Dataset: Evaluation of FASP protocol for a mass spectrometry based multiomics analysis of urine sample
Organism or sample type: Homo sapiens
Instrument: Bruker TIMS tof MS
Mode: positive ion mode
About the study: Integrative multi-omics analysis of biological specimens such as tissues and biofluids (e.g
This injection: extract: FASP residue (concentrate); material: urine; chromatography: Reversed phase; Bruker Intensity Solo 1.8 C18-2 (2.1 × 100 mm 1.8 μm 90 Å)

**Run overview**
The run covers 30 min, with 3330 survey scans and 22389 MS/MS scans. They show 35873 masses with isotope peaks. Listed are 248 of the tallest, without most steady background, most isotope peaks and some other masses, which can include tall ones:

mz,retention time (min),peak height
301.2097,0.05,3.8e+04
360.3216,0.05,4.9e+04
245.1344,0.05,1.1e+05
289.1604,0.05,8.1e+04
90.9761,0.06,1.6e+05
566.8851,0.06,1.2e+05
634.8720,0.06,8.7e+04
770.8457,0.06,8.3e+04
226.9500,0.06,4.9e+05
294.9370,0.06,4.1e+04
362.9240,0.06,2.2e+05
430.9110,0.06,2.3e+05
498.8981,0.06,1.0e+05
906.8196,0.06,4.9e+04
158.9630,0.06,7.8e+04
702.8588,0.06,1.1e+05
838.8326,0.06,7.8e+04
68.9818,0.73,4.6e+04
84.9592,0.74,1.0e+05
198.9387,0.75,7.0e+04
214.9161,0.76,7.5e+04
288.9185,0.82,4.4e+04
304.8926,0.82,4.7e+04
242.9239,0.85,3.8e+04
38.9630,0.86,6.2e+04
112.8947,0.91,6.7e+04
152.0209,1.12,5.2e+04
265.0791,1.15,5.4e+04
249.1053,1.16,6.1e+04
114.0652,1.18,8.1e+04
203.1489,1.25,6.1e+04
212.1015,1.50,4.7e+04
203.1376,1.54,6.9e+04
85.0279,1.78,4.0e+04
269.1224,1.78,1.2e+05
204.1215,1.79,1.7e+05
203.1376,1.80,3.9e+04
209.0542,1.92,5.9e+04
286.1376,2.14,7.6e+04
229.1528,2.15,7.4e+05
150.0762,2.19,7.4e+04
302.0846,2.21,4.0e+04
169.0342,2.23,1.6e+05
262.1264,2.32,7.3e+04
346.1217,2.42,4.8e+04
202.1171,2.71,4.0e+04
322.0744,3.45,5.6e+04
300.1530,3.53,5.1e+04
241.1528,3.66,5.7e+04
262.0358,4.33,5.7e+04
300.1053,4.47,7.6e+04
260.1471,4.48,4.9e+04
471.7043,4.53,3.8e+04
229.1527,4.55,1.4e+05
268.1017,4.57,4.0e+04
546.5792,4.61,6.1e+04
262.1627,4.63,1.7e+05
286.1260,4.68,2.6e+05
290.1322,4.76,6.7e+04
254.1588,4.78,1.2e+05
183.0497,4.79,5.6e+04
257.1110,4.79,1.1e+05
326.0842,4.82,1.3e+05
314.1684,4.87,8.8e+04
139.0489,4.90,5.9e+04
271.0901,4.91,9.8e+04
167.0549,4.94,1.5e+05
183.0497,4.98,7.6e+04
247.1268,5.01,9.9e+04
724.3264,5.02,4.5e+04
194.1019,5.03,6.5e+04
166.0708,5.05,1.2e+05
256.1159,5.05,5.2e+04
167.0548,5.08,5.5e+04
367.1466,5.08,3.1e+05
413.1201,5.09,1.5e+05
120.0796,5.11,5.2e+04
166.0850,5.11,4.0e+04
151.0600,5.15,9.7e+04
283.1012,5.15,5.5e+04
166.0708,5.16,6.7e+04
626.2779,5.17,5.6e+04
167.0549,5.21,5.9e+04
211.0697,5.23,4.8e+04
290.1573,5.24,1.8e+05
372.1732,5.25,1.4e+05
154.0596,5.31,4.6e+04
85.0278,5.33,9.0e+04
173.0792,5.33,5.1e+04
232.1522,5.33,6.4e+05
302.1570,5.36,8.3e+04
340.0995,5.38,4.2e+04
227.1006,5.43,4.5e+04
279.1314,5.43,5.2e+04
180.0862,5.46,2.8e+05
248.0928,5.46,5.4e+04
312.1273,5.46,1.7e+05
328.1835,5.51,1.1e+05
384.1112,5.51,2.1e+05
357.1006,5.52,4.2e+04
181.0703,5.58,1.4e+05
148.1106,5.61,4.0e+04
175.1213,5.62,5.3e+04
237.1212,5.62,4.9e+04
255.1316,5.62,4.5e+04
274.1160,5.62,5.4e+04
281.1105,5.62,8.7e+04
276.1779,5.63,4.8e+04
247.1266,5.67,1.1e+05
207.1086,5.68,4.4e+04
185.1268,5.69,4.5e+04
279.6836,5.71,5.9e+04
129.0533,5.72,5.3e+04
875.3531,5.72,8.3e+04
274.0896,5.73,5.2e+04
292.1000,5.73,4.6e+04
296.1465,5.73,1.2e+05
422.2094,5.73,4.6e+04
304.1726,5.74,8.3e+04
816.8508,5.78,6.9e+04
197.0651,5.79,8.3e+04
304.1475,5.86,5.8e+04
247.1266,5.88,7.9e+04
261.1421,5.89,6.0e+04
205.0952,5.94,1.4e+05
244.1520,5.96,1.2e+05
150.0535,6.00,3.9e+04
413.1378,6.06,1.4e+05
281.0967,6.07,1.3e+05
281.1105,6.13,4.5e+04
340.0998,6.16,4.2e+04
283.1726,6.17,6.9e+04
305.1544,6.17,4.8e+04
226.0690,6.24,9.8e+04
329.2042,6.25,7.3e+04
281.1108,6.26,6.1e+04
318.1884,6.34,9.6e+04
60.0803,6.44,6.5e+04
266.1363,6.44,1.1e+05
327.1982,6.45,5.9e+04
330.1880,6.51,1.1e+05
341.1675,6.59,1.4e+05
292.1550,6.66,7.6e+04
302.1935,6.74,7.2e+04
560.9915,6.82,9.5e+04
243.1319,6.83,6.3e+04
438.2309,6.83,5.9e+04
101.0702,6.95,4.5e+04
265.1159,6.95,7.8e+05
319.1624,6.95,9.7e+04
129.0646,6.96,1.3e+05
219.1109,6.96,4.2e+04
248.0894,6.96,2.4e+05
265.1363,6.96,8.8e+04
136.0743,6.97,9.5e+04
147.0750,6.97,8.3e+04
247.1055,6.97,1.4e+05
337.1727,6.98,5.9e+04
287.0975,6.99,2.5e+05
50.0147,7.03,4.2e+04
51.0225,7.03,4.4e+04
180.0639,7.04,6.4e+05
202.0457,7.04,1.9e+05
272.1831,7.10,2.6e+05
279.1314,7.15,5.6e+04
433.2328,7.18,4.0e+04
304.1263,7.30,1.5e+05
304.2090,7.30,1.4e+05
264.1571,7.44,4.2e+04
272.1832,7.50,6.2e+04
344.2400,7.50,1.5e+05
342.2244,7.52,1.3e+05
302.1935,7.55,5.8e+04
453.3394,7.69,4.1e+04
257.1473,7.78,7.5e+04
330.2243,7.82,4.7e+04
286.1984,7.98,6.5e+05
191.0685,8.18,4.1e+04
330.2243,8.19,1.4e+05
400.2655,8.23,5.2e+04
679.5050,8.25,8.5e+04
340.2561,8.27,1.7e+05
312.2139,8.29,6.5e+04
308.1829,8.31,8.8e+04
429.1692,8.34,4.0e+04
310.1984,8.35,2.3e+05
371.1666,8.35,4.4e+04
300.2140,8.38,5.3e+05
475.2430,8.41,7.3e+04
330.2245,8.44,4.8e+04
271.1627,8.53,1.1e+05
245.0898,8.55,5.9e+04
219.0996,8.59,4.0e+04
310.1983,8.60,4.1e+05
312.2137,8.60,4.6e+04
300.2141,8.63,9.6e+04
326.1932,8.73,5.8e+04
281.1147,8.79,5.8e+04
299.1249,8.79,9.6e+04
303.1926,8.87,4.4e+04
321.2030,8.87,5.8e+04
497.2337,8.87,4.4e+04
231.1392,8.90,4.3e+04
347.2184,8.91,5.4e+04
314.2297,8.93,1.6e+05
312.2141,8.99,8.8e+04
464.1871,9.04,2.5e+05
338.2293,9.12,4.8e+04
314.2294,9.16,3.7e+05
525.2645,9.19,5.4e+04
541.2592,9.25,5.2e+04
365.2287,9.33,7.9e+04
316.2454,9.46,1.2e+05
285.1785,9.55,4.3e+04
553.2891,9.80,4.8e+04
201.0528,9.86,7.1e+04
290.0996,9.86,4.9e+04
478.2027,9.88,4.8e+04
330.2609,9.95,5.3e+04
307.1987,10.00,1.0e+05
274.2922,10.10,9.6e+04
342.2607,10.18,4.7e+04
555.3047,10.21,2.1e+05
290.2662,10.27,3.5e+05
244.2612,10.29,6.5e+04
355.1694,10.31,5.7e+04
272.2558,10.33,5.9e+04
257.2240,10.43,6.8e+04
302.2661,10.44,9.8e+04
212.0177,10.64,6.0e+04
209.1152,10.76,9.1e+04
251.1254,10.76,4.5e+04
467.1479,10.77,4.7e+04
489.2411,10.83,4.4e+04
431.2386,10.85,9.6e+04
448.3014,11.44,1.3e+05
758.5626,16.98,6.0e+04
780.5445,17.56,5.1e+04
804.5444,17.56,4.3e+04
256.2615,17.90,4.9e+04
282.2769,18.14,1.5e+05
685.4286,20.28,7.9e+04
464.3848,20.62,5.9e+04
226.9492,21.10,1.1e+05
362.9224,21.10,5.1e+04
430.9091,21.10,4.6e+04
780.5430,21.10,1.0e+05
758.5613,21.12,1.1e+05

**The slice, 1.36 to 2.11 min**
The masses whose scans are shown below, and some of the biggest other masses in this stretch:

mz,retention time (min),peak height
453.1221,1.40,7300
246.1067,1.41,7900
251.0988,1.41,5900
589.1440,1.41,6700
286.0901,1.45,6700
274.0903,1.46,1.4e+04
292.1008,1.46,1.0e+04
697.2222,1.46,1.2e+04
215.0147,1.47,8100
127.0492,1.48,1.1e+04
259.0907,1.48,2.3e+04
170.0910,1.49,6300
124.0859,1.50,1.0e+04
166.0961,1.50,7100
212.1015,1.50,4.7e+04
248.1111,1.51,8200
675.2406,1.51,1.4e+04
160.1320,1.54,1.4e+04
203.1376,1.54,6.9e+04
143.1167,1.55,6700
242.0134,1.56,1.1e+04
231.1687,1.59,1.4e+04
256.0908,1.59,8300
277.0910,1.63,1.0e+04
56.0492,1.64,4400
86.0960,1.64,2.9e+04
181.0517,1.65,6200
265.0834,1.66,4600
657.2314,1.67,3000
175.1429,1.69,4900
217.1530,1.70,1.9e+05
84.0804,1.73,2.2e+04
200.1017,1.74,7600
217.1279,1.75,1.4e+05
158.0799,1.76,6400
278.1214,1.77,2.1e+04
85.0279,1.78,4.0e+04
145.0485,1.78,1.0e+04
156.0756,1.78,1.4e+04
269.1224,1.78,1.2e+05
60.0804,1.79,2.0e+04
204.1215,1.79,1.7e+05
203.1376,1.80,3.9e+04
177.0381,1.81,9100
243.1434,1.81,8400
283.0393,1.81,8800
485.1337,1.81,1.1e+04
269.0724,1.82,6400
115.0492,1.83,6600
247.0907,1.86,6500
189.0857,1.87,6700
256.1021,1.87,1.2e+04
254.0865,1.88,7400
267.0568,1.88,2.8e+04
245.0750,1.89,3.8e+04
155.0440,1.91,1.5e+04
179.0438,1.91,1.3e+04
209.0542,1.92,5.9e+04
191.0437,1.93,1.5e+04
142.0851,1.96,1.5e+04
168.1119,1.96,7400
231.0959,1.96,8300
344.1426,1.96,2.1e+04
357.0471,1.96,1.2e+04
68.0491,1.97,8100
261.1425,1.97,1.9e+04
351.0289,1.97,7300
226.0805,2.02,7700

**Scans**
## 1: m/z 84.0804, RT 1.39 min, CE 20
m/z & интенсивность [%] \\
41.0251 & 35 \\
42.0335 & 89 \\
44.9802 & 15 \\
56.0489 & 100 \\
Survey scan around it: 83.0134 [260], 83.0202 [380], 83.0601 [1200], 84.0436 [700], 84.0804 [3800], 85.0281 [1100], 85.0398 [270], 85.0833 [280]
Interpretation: Composition C5H10N+; not identified further. Estimated probability 0.99.
Peaks:
  56.0489 C3H6N+
  42.0335 C2H4N+
Chance of each structure for C5H9N [M+H]+:
  1-Piperideine, C1=NCCCC1, p=0.05
  Pentanenitrile, CCCCC#N, p=0.05
  other, p=0.90

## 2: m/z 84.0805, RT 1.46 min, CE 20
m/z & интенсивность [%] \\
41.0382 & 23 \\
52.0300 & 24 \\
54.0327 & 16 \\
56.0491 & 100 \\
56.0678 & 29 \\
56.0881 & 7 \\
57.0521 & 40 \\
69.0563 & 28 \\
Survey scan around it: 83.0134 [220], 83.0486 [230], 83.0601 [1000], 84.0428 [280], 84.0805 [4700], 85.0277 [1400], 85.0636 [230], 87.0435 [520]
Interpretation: Precursor loses C2H4 to 56.0491. Fragments with one fitting formula: 56.0491 C3H6N+, 41.0382 C3H5+.

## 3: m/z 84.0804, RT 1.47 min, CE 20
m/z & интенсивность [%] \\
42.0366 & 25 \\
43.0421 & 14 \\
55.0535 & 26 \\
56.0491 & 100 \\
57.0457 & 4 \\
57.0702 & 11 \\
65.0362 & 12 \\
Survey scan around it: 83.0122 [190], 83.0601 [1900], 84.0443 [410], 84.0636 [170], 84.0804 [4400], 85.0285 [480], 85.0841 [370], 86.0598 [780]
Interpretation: Composition C5H10N+; not identified further. Estimated probability 1.00.
Peaks:
  57.0702 C4H9+
  56.0491 C3H6N+
  55.0535 C4H7+

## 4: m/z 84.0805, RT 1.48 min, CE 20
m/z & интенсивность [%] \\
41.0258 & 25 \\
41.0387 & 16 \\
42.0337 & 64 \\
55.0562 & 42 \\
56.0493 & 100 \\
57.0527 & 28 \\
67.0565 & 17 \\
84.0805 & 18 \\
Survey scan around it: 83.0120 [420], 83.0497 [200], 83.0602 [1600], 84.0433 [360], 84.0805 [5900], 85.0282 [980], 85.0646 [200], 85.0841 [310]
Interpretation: Precursor loses C2H4 to 56.0493, C3H6 to 42.0337. Fragments with one fitting formula: 56.0493 C3H6N+, 42.0337 C2H4N+, 41.0387 C3H5+.

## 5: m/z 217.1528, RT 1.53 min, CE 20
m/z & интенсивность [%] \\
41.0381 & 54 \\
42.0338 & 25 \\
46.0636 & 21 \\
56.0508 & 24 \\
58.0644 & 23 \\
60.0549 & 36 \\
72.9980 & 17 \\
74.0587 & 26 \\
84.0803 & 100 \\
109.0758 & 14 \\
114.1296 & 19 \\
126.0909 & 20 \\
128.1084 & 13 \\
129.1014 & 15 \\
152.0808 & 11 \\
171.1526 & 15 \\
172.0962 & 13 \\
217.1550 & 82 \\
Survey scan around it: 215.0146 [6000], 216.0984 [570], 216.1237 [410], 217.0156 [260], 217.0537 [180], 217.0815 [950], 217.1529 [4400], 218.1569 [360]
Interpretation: Precursor loses C2H7N to 172.0962, C3H9NO2 to 126.0909. Fragments with one fitting formula: 129.1014 C6H13N2O+, 126.0909 C7H12NO+, 84.0803 C5H10N+, 58.0644 C3H8N+, 42.0338 C2H4N+, 41.0381 C3H5+. Often a marker: 84.0803 (lysine or pipecolate immonium); isomers are possible.

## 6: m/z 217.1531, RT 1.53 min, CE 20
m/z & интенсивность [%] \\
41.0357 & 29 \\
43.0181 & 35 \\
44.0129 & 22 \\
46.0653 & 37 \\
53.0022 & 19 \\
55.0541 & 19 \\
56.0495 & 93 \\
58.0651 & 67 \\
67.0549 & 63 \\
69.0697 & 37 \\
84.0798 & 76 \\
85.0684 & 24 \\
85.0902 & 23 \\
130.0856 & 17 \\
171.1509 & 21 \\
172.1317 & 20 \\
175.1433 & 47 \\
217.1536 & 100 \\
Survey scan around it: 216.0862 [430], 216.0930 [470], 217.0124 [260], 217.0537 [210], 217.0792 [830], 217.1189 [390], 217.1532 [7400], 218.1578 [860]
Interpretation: Tentative composition C10H21N2O3+. Estimated probability 0.79.
Peaks:
  217.1536 C10H21N2O3+ (precursor)
  175.1433 C8H19N2O2+
  172.1317 C9H18NO2+
  130.0856 C6H12NO2+
  84.0798 C5H10N+
  69.0697 C5H9+
  58.0651 C3H8N+
  56.0495 C3H6N+
  55.0541 C4H7+
  53.0022 C3HO+
  46.0653 C2H8N+
  44.0129 CH2NO+
  43.0181 C2H3O+
Chance of each structure for C10H20N2O3 [M+H]+:
  N2-acetyl,N6,N6-dimethyllysine, CC(=O)NC(CCCCN(C)C)C(=O)O, p=0.05
  CC(=O)CN(C)CCCCC(N)C(=O)O (in silico), p=0.05
  other, p=0.90

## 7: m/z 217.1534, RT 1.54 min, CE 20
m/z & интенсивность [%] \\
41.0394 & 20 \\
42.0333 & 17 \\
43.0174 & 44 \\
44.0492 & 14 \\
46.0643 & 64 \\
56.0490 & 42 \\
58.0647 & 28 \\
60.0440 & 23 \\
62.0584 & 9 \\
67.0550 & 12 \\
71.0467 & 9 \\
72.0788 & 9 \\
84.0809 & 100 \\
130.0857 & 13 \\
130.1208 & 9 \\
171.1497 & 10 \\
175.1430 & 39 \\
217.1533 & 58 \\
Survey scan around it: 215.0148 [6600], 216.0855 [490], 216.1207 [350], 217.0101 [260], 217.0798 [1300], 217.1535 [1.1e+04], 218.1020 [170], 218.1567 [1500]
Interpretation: Ion C10H21N2O3+, likely [M+H]+ of C10H20N2O3; structure open. Estimated probability 0.93. Likely class: Carboxylic acids and derivatives.
Peaks:
  217.1533 C10H21N2O3+ (precursor)
  175.1430 C8H19N2O2+
  130.1208 C7H16NO+
  130.0857 C6H12NO2+
  84.0809 C5H10N+
  60.0440 C2H6NO+
  58.0647 C3H8N+
  56.0490 C3H6N+
  46.0643 C2H8N+
  44.0492 C2H6N+
  43.0174 C2H3O+
  42.0333 C2H4N+
Chance of each structure for C10H20N2O3 [M+H]+:
  N2-acetyl,N6,N6-dimethyllysine, CC(=O)NC(CCCCN(C)C)C(=O)O, p=0.29
  other, p=0.71

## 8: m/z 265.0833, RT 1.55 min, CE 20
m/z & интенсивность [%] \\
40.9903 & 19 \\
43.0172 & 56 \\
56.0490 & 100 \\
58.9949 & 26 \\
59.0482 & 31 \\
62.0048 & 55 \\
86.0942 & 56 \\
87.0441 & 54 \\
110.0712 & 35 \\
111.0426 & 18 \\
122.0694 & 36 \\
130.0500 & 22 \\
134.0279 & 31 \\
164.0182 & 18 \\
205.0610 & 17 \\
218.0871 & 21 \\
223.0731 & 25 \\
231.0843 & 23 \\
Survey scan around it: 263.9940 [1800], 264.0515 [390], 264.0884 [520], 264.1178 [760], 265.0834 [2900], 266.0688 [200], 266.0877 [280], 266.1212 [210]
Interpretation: Precursor loses C2H2O to 223.0731, C8H13NO5 to 62.0048. Fragments with one fitting formula: 59.0482 C3H7O+, 56.0490 C3H6N+, 43.0172 C2H3O+.

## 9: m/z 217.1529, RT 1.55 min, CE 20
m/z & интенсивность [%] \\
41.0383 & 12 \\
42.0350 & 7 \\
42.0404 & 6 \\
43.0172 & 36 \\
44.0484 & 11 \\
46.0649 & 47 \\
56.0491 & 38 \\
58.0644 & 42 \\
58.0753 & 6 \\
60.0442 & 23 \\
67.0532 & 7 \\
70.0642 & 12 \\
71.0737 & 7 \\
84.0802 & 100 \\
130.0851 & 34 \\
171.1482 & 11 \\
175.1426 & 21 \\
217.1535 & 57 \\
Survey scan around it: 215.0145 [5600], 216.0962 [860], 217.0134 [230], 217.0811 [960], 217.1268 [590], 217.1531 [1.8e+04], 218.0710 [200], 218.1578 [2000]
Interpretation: Ion C10H21N2O3+, likely [M+H]+ of C10H20N2O3; structure open. Estimated probability 0.94. Likely class: Carboxylic acids and derivatives.
Peaks:
  217.1535 C10H21N2O3+ (precursor)
  175.1426 C8H19N2O2+
  171.1482 C9H19N2O+
  130.0851 C6H12NO2+
  84.0802 C5H10N+
  70.0642 C4H8N+
  67.0532 C5H7+
  60.0442 C2H6NO+
  58.0644 C3H8N+
  56.0491 C3H6N+
  46.0649 C2H8N+
  44.0484 C2H6N+
  43.0172 C2H3O+
  41.0383 C3H5+
Chance of each structure for C10H20N2O3 [M+H]+:
  N2-acetyl,N6,N6-dimethyllysine, CC(=O)NC(CCCCN(C)C)C(=O)O, p=0.29
  other, p=0.71

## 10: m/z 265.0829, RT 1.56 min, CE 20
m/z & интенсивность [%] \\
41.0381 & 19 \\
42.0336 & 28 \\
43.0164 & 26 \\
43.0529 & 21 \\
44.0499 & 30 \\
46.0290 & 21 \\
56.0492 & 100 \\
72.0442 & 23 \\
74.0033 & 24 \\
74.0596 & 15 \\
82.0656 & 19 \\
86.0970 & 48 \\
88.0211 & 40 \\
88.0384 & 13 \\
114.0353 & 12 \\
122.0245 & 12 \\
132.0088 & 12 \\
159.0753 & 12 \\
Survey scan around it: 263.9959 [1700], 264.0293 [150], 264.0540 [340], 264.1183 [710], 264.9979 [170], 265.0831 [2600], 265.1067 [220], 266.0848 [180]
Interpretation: Fragments with one fitting formula: 159.0753 C6H11N2O3+, 88.0384 C3H6NO2+, 74.0596 C3H8NO+, 72.0442 C3H6NO+, 56.0492 C3H6N+, 42.0336 C2H4N+, 41.0381 C3H5+.

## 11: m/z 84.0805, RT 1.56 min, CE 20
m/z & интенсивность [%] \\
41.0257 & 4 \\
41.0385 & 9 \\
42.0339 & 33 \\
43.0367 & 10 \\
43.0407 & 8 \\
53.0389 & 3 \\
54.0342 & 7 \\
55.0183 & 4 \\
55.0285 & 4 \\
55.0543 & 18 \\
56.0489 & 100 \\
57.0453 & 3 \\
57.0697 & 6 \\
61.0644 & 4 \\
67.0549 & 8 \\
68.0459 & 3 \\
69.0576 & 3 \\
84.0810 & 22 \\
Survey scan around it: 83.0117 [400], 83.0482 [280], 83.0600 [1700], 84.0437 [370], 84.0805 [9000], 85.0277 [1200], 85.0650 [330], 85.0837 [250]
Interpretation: Comes out with scan 7, whose fragments include this mass, so it may be a piece formed before the scan. From this scan alone: Precursor loses C2H4 to 56.0489, C3H6 to 42.0339. Fragments with one fitting formula: 57.0697 C4H9+, 56.0489 C3H6N+, 55.0543 C4H7+, 42.0339 C2H4N+, 41.0385 C3H5+.

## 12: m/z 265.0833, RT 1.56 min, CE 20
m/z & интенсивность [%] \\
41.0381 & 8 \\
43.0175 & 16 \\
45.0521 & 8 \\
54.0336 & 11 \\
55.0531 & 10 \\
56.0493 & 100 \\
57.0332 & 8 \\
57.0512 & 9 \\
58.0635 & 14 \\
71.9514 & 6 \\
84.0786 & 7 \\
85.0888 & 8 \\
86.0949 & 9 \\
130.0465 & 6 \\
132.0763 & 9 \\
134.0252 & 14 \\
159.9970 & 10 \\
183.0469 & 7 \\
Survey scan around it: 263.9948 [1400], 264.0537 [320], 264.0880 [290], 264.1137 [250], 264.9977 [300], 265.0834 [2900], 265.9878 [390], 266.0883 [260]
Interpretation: Fragments with one fitting formula: 57.0332 C3H5O+, 56.0493 C3H6N+, 54.0336 C3H4N+, 43.0175 C2H3O+, 41.0381 C3H5+.

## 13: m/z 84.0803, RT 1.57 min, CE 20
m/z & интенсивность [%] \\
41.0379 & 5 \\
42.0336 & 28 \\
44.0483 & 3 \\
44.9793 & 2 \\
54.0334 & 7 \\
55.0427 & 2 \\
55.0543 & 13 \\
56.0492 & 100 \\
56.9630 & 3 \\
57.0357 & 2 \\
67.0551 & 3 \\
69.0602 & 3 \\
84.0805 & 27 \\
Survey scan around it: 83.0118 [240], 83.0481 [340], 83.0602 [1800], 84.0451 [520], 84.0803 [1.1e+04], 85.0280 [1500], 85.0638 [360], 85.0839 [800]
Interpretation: Appears at about the same time as scan 7, whose fragments include this mass, so it may be a piece formed before the scan. Going by this scan only: Composition C5H10N+; not identified further. Possibly formed in the source. Estimated probability 1.00.
Peaks:
  84.0805 C5H10N+ (precursor)
  56.0492 C3H6N+
  55.0543 C4H7+
  54.0334 C3H4N+
  42.0336 C2H4N+
  41.0379 C3H5+

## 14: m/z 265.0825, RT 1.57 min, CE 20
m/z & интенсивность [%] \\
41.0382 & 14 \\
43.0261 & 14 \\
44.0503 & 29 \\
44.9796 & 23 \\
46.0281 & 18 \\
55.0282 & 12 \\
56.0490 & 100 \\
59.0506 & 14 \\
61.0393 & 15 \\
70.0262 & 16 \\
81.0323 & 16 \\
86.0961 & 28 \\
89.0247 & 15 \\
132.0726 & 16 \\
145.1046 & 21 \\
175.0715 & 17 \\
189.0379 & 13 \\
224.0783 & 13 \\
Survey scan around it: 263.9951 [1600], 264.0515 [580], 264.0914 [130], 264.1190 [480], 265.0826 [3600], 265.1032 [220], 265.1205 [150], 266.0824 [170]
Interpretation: Fragments with one fitting formula: 56.0490 C3H6N+, 55.0282 C2H3N2+, 41.0382 C3H5+.

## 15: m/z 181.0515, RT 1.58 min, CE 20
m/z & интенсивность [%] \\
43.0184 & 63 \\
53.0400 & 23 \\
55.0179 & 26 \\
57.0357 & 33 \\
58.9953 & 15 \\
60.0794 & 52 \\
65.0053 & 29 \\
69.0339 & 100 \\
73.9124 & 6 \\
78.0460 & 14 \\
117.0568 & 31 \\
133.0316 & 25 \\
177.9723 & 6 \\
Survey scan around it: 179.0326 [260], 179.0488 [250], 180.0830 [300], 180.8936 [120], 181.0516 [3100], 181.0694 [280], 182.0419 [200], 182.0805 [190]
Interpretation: Tentative composition C6H13O4S+. This scan alone may not settle the call. Estimated probability 0.73.
Peaks:
  133.0316 C5H9O2S+
  78.0460 C6H6+•
  69.0339 C4H5O+
  65.0053 CH5OS+
  58.9953 C2H3S+
  55.0179 C3H3O+
  43.0184 C2H3O+

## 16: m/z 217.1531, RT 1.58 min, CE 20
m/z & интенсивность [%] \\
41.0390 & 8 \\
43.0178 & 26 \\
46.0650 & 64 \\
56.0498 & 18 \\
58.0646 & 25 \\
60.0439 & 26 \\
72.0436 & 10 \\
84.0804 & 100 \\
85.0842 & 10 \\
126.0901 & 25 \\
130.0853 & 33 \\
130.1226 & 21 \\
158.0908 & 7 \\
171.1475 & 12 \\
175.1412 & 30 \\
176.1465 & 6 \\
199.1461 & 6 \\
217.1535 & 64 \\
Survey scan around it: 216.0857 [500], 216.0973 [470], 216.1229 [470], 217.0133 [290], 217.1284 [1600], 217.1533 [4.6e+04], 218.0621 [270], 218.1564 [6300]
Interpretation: [M+H]+ of C10H20N2O3; a weak lead is N2-acetyl,N6,N6-dimethyllysine, CC(=O)NC(CCCCN(C)C)C(=O)O or something close to it. Estimated probability 0.51. Likely class: Carboxylic acids and derivatives.
Peaks:
  217.1535 C10H21N2O3+ (precursor)
  171.1475 C9H19N2O+
  130.1226 C7H16NO+
  130.0853 C6H12NO2+
  126.0901 C7H12NO+
  84.0804 C5H10N+
  72.0436 C3H6NO+
  60.0439 C2H6NO+
  58.0646 C3H8N+
  56.0498 C3H6N+
  46.0650 C2H8N+
  43.0178 C2H3O+
  41.0390 C3H5+
Chance of each structure for C10H20N2O3 [M+H]+:
  N2-acetyl,N6,N6-dimethyllysine, CC(=O)NC(CCCCN(C)C)C(=O)O, p=0.41
  other, p=0.59

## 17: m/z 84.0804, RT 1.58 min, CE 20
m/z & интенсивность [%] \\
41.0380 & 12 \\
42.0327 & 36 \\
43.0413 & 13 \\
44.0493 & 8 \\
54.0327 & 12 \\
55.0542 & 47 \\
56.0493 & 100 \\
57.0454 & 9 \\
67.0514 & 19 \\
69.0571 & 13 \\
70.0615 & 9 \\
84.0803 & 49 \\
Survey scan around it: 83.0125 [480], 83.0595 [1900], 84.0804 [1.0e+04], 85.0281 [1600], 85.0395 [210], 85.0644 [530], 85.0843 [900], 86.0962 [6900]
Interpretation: Elutes with scan 16, whose fragments include this mass, so it may be a piece broken off in the ion source. Without that clue: Precursor loses C2H4 to 56.0493. Fragments with one fitting formula: 56.0493 C3H6N+, 55.0542 C4H7+, 44.0493 C2H6N+, 41.0380 C3H5+.

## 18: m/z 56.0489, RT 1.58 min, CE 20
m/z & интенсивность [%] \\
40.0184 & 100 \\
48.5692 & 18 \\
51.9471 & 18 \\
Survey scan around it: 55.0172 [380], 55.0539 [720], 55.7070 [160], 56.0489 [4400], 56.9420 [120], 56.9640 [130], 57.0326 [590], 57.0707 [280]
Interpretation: Tentative composition C3H6N+. Possibly formed in the source. Estimated probability 0.73.
Peaks:
  40.0184 C2H2N+

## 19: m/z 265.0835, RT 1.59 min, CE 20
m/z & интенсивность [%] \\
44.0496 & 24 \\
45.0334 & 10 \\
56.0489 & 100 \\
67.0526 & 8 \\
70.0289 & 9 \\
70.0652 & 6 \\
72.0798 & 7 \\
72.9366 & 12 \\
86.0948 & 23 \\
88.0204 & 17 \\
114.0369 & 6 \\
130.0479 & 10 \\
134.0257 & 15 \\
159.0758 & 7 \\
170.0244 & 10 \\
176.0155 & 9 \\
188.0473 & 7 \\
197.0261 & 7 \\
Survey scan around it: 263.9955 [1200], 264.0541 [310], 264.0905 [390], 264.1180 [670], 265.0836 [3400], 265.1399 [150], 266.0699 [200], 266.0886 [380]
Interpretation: Fragments with one fitting formula: 72.0798 C4H10N+, 70.0652 C4H8N+, 56.0489 C3H6N+, 45.0334 C2H5O+, 44.0496 C2H6N+.

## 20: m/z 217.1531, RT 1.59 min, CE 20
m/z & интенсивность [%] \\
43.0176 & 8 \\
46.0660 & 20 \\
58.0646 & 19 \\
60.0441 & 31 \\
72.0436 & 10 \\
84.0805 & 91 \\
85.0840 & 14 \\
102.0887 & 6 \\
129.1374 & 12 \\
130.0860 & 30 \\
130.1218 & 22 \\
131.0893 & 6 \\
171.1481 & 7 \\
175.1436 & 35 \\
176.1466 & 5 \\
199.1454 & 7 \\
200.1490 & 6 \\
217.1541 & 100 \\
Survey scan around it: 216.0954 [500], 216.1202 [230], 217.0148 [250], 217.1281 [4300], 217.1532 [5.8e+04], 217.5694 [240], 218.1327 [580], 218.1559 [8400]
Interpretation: [M+H]+ of C10H20N2O3; a weak lead is N2-acetyl,N6,N6-dimethyllysine, CC(=O)NC(CCCCN(C)C)C(=O)O or something close to it. Estimated probability 0.51. Likely class: Carboxylic acids and derivatives.
Peaks:
  217.1541 C10H21N2O3+ (precursor)
  175.1436 C8H19N2O2+
  171.1481 C9H19N2O+
  130.1218 C7H16NO+
  130.0860 C6H12NO2+
  129.1374 C7H17N2+
  84.0805 C5H10N+
  72.0436 C3H6NO+
  60.0441 C2H6NO+
  58.0646 C3H8N+
  43.0176 C2H3O+
Chance of each structure for C10H20N2O3 [M+H]+:
  N2-acetyl,N6,N6-dimethyllysine, CC(=O)NC(CCCCN(C)C)C(=O)O, p=0.37
  other, p=0.63

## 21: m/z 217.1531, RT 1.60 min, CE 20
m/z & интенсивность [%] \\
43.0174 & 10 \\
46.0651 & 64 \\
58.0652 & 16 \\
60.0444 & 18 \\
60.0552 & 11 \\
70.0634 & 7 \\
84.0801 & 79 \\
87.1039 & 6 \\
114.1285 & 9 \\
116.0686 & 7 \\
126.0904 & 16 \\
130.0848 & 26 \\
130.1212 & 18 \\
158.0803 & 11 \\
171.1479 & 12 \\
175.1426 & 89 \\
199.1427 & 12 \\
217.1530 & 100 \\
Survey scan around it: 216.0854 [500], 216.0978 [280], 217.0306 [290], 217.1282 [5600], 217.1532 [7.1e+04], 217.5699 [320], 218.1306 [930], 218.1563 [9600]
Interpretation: [M+H]+ of C10H20N2O3; a weak lead is N2-acetyl,N6,N6-dimethyllysine, CC(=O)NC(CCCCN(C)C)C(=O)O or something close to it. Estimated probability 0.51. Likely class: Carboxylic acids and derivatives.
Peaks:
  217.1530 C10H21N2O3+ (precursor)
  199.1427 C10H19N2O2+
  175.1426 C8H19N2O2+
  171.1479 C9H19N2O+
  158.0803 C7H12NO3+
  130.1212 C7H16NO+
  130.0848 C6H12NO2+
  126.0904 C7H12NO+
  84.0801 C5H10N+
  60.0444 C2H6NO+
  58.0652 C3H8N+
  46.0651 C2H8N+
  43.0174 C2H3O+
Chance of each structure for C10H20N2O3 [M+H]+:
  N2-acetyl,N6,N6-dimethyllysine, CC(=O)NC(CCCCN(C)C)C(=O)O, p=0.37
  other, p=0.63

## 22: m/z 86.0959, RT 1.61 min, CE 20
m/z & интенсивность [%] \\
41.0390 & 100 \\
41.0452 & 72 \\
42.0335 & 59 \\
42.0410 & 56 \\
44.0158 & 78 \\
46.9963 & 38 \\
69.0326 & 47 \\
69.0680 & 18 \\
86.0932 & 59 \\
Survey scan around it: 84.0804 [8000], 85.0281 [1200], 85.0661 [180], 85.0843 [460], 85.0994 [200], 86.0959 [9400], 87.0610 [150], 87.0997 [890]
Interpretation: Precursor loses C2H7N to 41.0390. Fragments with one fitting formula: 42.0335 C2H4N+.

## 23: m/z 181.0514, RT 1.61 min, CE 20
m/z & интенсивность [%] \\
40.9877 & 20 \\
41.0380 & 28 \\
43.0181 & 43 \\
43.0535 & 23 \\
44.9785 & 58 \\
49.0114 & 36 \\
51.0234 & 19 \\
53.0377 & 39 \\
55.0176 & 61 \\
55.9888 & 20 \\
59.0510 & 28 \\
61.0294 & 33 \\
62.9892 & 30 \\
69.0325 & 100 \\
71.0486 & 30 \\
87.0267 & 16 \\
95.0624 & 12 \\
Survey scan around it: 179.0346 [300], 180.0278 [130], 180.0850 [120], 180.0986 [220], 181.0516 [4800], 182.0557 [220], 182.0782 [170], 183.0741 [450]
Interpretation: Tentative composition C6H13O4S+. This scan alone may not settle the call. Estimated probability 0.73.
Peaks:
  71.0486 C4H7O+
  69.0325 C4H5O+
  62.9892 CH3OS+
  55.0176 C3H3O+
  53.0377 C4H5+
  51.0234 C4H3+
  44.9785 CHS+
  43.0535 C3H7+
  43.0181 C2H3O+
  41.0380 C3H5+

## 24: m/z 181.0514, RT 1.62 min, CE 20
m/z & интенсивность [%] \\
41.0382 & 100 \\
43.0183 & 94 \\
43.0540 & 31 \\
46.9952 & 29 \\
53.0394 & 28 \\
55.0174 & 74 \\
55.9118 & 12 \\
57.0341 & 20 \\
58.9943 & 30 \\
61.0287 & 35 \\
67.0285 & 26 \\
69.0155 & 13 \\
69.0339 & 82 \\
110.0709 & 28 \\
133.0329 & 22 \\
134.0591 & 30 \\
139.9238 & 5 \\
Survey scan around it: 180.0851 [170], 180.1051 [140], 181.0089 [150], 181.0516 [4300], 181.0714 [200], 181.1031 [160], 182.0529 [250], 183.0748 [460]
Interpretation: Tentative composition C6H13O4S+. This scan alone may not settle the call. Estimated probability 0.73.
Peaks:
  69.0339 C4H5O+
  61.0287 C2H5O2+
  58.9943 C2H3S+
  55.0174 C3H3O+
  46.9952 CH3S+
  43.0540 C3H7+
  43.0183 C2H3O+
  41.0382 C3H5+

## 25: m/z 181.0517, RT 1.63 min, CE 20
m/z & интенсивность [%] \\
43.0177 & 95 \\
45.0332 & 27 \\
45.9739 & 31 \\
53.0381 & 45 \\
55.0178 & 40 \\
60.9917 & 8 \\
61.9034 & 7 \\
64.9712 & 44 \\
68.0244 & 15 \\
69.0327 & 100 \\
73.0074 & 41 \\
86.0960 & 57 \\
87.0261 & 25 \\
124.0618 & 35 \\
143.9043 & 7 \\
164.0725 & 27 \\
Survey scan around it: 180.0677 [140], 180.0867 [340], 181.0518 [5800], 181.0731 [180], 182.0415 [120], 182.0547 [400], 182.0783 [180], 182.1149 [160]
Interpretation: Fragments with one fitting formula: 53.0381 C4H5+, 45.0332 C2H5O+, 43.0177 C2H3O+.

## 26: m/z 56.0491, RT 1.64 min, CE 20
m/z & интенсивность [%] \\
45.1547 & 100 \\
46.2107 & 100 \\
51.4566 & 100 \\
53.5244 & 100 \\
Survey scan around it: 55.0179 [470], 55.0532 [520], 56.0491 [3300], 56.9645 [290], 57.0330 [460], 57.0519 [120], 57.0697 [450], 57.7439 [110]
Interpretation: Tentative composition C3H6N+. Possibly formed in the source. Much of the strong signal is not assigned to this ion.

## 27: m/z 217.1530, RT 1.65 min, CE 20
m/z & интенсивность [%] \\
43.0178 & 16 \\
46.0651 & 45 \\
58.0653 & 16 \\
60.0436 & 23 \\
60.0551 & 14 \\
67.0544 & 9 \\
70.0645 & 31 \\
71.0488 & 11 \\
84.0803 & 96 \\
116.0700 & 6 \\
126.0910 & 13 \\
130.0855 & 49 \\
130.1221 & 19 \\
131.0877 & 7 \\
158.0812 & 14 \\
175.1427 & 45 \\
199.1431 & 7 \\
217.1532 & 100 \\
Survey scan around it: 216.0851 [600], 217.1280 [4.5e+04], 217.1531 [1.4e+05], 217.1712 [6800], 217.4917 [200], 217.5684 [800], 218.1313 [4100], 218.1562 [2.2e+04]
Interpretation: Composition C10H21N2O3+; not identified further. Estimated probability 1.00. Likely class: Carboxylic acids and derivatives.
Peaks:
  217.1532 C10H21N2O3+ (precursor)
  199.1431 C10H19N2O2+
  175.1427 C8H19N2O2+
  130.1221 C7H16NO+
  130.0855 C6H12NO2+
  126.0910 C7H12NO+
  116.0700 C5H10NO2+
  84.0803 C5H10N+
  71.0488 C4H7O+
  70.0645 C4H8N+
  67.0544 C5H7+
  60.0436 C2H6NO+
  58.0653 C3H8N+
  46.0651 C2H8N+
  43.0178 C2H3O+

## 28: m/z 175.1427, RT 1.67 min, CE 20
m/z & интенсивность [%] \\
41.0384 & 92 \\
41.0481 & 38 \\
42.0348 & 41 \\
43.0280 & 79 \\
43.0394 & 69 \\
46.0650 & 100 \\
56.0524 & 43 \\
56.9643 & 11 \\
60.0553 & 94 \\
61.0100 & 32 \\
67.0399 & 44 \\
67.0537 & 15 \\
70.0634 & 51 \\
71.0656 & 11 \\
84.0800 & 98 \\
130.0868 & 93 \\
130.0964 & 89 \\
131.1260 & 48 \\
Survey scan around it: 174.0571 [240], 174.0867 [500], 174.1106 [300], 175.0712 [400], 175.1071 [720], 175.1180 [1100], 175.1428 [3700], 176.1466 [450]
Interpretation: Elutes with scan 20, whose fragments include this mass, so it may be a piece broken off in the ion source. Going by this scan only: Tentative composition C8H19N2O2+. Possibly formed in the source. Much of the strong signal is not assigned to this ion.

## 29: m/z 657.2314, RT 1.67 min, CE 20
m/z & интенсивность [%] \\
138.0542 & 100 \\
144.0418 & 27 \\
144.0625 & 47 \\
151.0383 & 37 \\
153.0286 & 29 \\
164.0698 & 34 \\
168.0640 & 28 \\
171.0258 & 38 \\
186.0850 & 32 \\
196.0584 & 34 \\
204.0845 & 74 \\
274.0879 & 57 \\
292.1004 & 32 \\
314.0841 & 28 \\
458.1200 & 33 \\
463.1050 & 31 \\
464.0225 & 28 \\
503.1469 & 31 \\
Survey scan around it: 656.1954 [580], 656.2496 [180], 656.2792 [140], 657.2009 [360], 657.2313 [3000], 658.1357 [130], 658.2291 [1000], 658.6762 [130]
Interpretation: Tentative composition C25H41N2O18+. This scan alone may not settle the call. Estimated probability 0.83.
Peaks:
  463.1050 C18H23O14+
  314.0841 C13H16NO8+
  292.1004 C11H18NO8+
  204.0845 C8H14NO5+
  196.0584 C9H10NO4+
  168.0640 C8H10NO3+
  164.0698 C9H10NO2+
  153.0286 C6H5N2O3+
  151.0383 C8H7O3+
  138.0542 C7H8NO2+
Chance of each structure for C25H42N2O19 [M+H-H2O]+:
  6'-SLN, CC(=O)NC1C(O)OC(CO)C(OC2OC(COC3(C(=O)O)CC(O)C(NC(C)=O)C(C(O)C(O)CO)O3)C(O)C(O)C2O)C1O, p=0.06
  Adgggg, CC(=O)NC1C(O)CC(OC2C(O)C(CO)OC(OC3C(O)C(CO)OC(O)C3NC(C)=O)C2O)(C(=O)O)OC1C(O)C(O)CO, p=0.04
  other, p=0.90

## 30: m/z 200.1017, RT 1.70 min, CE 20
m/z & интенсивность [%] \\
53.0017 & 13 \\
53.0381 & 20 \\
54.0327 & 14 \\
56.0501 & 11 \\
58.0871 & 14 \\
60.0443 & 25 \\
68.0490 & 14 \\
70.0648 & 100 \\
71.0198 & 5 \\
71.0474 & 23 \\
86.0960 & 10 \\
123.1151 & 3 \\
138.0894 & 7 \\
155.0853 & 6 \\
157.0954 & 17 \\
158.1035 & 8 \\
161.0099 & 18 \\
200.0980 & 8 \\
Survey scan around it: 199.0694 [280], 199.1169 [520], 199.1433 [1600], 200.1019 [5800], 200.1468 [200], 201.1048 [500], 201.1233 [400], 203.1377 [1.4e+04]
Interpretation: [M+H-H2O]+ of C8H15N3O4; a weak lead is Acetylcitrulline, CC(=O)NC(CCCNC(N)=O)C(=O)O or something close to it. Estimated probability 0.56. Likely class: Carboxylic acids and derivatives. This scan alone may not settle the call.
Peaks:
  157.0954 C7H13N2O2+
  86.0960 C5H12N+
  70.0648 C4H8N+
  68.0490 C4H6N+
  60.0443 C2H6NO+
  54.0327 C3H4N+
  53.0381 C4H5+
  53.0017 C3HO+
Chance of each structure for C8H15N3O4 [M+H-H2O]+:
  Acetylcitrulline, CC(=O)NC(CCCNC(N)=O)C(=O)O, p=0.36
  other, p=0.64

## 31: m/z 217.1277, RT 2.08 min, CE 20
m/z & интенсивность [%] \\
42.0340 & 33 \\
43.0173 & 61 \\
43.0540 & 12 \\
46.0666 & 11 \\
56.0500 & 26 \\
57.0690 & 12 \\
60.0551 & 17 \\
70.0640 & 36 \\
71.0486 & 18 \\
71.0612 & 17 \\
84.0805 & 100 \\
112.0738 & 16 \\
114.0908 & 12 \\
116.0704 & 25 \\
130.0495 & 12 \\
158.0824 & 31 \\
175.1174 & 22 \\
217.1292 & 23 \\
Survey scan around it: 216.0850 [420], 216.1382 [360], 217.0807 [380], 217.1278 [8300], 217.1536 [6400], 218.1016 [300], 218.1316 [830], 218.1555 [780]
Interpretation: Tentative composition C8H17N4O3+. Estimated probability 0.81.
Peaks:
  217.1292 C8H17N4O3+ (precursor)
  175.1174 C6H15N4O2+
  130.0495 C5H8NO3+
  116.0704 C5H10NO2+
  114.0908 C6H12NO+
  84.0805 C5H10N+
  71.0486 C4H7O+
  70.0640 C4H8N+
  57.0690 C4H9+
  56.0500 C3H6N+
  43.0540 C3H7+
  43.0173 C2H3O+
  42.0340 C2H4N+

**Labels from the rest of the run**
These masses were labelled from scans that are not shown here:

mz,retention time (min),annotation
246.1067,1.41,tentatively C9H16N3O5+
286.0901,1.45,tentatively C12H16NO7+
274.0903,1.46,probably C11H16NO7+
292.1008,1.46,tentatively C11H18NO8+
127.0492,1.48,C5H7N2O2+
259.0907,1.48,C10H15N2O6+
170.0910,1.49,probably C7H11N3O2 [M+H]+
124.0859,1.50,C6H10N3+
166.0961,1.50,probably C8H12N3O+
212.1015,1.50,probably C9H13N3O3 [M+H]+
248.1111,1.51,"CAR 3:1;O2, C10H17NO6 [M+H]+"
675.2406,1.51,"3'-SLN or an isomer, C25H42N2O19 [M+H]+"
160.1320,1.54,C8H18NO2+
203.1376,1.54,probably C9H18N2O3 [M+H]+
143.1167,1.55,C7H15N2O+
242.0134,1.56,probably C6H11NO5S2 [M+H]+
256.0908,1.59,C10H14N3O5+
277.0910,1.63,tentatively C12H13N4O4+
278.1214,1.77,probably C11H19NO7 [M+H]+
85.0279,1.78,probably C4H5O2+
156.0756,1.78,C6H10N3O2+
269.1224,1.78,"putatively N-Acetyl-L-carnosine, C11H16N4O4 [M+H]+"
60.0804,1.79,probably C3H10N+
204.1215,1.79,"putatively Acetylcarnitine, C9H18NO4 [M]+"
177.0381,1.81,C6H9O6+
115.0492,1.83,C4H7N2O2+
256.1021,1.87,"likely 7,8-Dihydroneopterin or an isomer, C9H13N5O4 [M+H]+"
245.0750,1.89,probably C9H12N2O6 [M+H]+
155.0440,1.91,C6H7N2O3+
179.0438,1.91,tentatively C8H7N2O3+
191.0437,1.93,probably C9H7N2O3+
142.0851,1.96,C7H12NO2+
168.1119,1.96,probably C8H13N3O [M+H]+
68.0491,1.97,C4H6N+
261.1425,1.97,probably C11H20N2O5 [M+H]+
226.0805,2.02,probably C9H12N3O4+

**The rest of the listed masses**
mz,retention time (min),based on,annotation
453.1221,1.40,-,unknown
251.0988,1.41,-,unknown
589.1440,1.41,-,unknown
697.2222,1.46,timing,probably [M+Na]+ of the molecule that gives 675.2406 (3'-SLN or an isomer)
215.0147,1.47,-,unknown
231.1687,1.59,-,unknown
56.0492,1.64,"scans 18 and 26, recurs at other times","tentatively C3H6N+ (perhaps background, or a peak's tail)"
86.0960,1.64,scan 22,unknown
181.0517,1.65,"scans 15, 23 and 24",tentatively C6H13O4S+
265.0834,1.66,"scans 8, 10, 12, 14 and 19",unknown
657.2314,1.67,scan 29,tentatively C25H41N2O18+
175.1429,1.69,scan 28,tentatively C8H19N2O2+ (the spectrum may be mixed)
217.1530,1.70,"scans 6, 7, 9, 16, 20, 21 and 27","tentatively N2-acetyl,N6,N6-dimethyllysine or an isomer, C10H20N2O3 [M+H]+"
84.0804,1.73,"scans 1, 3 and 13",C5H10N+
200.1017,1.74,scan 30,"tentatively Acetylcitrulline or an isomer, C8H15N3O4 [M+H-H2O]+"
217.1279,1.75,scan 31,tentatively C8H17N4O3+
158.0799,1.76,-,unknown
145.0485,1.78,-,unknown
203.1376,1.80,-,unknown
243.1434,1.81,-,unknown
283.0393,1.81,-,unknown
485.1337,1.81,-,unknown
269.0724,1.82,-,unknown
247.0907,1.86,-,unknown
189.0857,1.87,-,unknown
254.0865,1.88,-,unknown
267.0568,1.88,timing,probably [M+Na]+ of the molecule that gives 245.0750 (C9H12N2O6)
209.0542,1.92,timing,probably [M+H-2H2O]+ of the molecule that gives 245.0750 (C9H12N2O6)
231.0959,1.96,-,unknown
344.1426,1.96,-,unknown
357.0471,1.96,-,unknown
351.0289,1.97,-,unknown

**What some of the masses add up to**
- At 1.51 min, 2 masses probably come from one molecule, 3'-SLN or an isomer (C25H42N2O19): 675.2406 [M+H]+ and 697.2222 [M+Na]+.
- At 1.89 min, 3 masses probably come from one molecule, C9H12N2O6: 245.0750 [M+H]+, 267.0568 [M+Na]+ and 209.0542 [M+H-2H2O]+.